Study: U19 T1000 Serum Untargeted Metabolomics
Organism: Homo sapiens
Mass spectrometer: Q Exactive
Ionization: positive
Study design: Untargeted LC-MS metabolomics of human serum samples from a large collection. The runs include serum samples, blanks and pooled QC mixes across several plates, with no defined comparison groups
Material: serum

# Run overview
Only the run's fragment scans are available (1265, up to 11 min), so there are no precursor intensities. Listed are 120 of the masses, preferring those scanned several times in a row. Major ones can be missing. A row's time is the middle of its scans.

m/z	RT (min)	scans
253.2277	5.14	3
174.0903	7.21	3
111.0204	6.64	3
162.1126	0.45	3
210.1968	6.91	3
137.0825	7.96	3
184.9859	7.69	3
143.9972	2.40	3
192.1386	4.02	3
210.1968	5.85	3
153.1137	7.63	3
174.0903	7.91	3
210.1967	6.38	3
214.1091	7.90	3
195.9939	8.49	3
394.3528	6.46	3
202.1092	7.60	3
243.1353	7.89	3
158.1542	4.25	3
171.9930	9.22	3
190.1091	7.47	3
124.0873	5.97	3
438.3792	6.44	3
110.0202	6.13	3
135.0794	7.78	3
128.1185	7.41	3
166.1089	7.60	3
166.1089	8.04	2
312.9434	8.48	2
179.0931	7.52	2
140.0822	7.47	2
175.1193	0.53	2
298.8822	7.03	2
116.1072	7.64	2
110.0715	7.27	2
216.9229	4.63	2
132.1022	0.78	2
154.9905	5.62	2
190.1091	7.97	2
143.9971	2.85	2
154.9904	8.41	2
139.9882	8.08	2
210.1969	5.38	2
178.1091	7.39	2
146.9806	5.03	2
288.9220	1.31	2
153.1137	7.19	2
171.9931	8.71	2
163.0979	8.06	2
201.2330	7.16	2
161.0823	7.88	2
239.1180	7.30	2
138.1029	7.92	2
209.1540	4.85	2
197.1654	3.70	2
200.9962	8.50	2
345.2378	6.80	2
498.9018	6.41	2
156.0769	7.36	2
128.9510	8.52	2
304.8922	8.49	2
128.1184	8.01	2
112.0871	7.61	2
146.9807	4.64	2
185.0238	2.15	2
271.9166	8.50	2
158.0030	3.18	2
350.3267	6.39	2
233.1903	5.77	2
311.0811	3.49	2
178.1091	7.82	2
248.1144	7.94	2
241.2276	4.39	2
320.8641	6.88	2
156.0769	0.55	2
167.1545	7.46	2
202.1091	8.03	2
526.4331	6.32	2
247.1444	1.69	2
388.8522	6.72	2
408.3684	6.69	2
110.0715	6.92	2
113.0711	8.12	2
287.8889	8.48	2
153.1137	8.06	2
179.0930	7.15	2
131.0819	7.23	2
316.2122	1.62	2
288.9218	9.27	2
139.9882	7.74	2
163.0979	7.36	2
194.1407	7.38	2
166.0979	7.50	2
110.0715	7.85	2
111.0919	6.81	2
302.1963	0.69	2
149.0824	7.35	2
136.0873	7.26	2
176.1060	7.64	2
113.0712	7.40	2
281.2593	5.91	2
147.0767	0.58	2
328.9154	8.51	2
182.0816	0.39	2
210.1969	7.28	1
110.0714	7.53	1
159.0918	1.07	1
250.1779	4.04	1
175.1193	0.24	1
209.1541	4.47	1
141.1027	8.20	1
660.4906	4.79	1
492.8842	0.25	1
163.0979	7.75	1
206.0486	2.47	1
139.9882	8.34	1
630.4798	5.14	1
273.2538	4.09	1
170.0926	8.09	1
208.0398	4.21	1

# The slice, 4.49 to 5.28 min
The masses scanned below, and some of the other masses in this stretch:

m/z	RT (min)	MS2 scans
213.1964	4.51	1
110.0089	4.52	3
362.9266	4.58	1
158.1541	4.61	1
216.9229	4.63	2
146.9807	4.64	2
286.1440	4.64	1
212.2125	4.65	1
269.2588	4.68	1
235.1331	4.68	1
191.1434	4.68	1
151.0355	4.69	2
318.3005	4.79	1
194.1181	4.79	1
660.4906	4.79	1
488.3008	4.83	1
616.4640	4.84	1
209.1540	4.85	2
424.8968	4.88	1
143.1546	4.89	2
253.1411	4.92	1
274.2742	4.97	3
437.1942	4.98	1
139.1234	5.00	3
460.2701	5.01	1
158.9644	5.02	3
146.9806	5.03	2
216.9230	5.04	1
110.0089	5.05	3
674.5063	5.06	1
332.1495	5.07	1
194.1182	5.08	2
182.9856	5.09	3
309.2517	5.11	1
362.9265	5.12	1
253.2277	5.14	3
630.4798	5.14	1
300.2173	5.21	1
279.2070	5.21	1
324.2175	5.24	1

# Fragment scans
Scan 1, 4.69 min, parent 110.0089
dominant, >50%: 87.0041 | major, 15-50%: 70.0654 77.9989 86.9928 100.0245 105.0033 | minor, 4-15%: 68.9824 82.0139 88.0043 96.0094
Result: Likely magnesium adduct ion: MgC3H4NO2+.

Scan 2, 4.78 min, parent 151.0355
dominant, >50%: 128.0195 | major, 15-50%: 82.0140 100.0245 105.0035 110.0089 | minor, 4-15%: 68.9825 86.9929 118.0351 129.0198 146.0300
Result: Likely magnesium adduct ion: MgC5H7N2O2+.

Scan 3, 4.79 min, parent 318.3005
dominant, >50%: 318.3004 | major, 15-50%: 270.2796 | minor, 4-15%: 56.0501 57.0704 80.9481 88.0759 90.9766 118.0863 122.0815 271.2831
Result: Fragment formulas: 270.2796 C17H36NO+, 122.0815 C4H12NO3+. C18H40NO3+; most likely C18H39NO3 as [M+H]+. No structure assigned.

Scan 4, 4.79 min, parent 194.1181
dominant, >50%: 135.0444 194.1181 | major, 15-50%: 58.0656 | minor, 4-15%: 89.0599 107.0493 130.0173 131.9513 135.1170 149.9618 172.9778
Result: Best ion formula, uncertain: C11H16NO2+.
Candidates, with the chance of each: (3-carboxyphenyl)methyl-trimethylazanium, C[N+](C)(C)Cc1cccc(C(=O)O)c1 as [M]+, p=0.34; (4-carboxyphenyl)methyl-trimethylazanium, C[N+](C)(C)Cc1ccc(C(=O)O)cc1 as [M]+, p=0.12; 1,3-Benzodioxolylbutanamine, CCC(N)Cc1ccc2c(c1)OCO2 as [M+H]+, p=0.05; something else, p=0.49

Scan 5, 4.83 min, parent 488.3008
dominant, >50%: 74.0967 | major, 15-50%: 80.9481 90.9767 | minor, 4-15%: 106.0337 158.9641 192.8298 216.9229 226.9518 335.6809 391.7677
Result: Fragments with one fitting formula: 74.0967 C4H12N+.

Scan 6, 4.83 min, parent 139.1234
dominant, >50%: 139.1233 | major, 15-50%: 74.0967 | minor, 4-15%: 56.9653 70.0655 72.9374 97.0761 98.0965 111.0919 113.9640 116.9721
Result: Best ion formula, uncertain: C8H15N2+. May be an in-source fragment.

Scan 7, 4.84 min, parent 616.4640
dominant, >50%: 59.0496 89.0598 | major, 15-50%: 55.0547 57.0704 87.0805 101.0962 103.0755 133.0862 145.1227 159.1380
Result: Tentatively CCCCCCCCCCOCCOCCOCCOCCOCCOCCOCCOCCOCCOCCO or a related isomer (C30H62O11, [M+NH4]+).

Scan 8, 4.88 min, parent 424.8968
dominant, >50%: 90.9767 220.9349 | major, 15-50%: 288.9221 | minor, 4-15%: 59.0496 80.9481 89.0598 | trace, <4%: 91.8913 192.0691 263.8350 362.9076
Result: Fragments with one fitting formula: 89.0598 C4H9O2+, 59.0496 C3H7O+.

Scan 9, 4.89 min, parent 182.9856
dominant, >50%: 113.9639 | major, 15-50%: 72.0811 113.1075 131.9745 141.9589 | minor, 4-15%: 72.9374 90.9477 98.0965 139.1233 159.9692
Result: Reads as inorganic or metal-containing ion.

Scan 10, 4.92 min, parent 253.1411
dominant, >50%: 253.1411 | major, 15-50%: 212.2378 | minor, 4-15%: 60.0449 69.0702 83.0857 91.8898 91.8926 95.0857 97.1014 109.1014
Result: Best ion formula, uncertain: C12H22NaO4+. A better scan would help confirm this.

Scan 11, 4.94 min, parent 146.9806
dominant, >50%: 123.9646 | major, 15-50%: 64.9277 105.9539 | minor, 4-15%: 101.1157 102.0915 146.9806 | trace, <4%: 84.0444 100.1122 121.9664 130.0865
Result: Reads as inorganic or metal-containing ion.

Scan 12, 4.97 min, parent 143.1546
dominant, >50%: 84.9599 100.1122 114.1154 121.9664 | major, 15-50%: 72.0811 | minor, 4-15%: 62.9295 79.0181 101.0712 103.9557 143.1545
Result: C8H19N2+; most likely C8H18N2 as [M+H]+. No structure assigned.

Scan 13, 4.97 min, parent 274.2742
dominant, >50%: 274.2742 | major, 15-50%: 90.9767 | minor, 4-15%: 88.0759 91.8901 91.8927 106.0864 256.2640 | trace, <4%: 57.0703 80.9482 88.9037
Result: Composition C16H36NO2+; not identified further.

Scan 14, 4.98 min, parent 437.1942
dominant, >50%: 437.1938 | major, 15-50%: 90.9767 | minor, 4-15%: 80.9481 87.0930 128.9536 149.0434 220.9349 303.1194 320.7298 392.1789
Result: Best ion formula, uncertain: C24H30NaO6+. A better scan would help confirm this.

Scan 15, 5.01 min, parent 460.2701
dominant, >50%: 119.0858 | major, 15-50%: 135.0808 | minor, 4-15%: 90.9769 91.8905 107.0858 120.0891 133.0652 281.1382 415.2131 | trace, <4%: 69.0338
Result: Best ion formula, uncertain: C26H38NO6+. A better scan would help confirm this.

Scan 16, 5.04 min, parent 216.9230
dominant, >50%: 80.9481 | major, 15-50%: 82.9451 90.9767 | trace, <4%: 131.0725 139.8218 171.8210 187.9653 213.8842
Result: Likely salt cluster ion: C2O2ClF3Na3+.

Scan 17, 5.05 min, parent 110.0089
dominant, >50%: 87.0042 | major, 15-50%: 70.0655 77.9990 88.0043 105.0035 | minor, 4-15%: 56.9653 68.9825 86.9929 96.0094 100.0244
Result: Likely magnesium adduct ion: MgC3H4NO2+.

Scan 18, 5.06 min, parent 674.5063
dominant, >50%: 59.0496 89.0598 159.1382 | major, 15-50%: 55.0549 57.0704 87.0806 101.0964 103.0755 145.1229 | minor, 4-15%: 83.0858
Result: C33H72NO12+; most likely C33H68O12 as [M+NH4]+. No structure assigned.

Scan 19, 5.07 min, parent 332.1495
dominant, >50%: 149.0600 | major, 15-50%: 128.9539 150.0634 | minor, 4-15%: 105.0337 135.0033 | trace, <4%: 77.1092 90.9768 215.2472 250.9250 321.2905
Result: Best ion formula, uncertain: C18H22NO5+. A better scan would help confirm this.

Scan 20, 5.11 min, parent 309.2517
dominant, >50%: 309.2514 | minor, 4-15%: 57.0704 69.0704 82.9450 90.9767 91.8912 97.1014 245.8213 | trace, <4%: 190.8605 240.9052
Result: Best ion formula, uncertain: C16H34N2NaO2+. Another ion of the same compound would help confirm this.

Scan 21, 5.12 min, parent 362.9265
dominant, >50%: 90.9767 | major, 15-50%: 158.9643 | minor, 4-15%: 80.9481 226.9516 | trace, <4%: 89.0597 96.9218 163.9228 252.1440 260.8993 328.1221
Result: Reads as salt cluster ion.

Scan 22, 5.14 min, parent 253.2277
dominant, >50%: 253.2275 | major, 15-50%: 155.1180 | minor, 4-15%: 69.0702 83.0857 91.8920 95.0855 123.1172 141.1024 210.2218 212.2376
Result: Best ion formula, uncertain: C15H29N2O+. A better scan would help confirm this.

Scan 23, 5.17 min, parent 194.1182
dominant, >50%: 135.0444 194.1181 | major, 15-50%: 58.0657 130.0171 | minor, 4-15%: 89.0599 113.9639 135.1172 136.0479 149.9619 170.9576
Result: Fragment formulas: 135.1172 C10H15+, 135.0444 C8H7O2+, 58.0657 C3H8N+. Best ion formula, uncertain: C11H16NO2+.

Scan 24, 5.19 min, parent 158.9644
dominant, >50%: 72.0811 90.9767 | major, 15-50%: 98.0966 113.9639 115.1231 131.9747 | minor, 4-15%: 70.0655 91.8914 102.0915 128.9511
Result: Reads as salt cluster ion. A better scan would help confirm this.

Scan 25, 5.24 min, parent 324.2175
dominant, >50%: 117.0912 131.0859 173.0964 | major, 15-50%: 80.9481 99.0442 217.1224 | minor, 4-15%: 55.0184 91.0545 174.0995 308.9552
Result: Assigned ions: 173.0964 C12H13O+, 131.0859 C10H11+, 117.0912 C6H13O2+, 99.0442 C5H7O2+. Best ion formula, uncertain: C18H30NO4+.

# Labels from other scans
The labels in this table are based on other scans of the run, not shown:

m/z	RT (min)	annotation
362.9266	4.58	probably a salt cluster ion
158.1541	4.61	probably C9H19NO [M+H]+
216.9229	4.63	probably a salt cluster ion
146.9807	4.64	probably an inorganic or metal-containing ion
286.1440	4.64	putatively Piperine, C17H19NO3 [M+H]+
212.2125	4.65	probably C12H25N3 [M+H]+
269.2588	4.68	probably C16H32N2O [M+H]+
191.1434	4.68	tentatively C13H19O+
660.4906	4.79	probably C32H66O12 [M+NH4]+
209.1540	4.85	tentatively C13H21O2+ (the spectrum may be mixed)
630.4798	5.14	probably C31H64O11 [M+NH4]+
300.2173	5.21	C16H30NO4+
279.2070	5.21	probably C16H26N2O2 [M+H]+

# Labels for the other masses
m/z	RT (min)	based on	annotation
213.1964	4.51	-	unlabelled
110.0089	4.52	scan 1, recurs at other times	probably a magnesium adduct ion (perhaps background, or a peak's tail)
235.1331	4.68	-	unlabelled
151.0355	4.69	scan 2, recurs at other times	probably a magnesium adduct ion (perhaps background, or a peak's tail)
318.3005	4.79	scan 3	probably C18H39NO3 [M+H]+
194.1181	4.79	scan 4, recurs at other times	tentatively C11H16NO2+ (perhaps background, or a peak's tail)
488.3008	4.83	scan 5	unlabelled
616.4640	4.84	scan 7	tentatively CCCCCCCCCCOCCOCCOCCOCCOCCOCCOCCOCCOCCOCCO or an isomer, C30H62O11 [M+NH4]+, usually a lab contaminant
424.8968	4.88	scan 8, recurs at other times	unlabelled (perhaps background, or a peak's tail)
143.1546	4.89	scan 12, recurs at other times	probably C8H18N2 [M+H]+ (perhaps background, or a peak's tail)
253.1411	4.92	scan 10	tentatively C12H22NaO4+
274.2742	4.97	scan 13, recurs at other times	probably C16H36NO2+ (perhaps background, or a peak's tail)
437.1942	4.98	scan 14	tentatively C24H30NaO6+
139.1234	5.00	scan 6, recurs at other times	tentatively C8H15N2+ (perhaps background, or a peak's tail)
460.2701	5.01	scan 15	tentatively C26H38NO6+
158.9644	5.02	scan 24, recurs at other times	probably a salt cluster ion (perhaps background, or a peak's tail)
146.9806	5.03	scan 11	probably an inorganic or metal-containing ion
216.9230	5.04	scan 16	probably a salt cluster ion
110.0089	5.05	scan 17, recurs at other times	probably a magnesium adduct ion (perhaps background, or a peak's tail)
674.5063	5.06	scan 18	probably C33H68O12 [M+NH4]+
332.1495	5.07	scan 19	tentatively C18H22NO5+
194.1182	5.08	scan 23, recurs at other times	tentatively C11H16NO2+ (perhaps background, or a peak's tail)
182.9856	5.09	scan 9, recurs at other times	probably an inorganic or metal-containing ion (perhaps background, or a peak's tail)
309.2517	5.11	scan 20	tentatively C16H34N2NaO2+
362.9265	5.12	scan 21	probably a salt cluster ion
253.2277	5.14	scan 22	tentatively C15H29N2O+
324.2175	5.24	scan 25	tentatively C18H30NO4+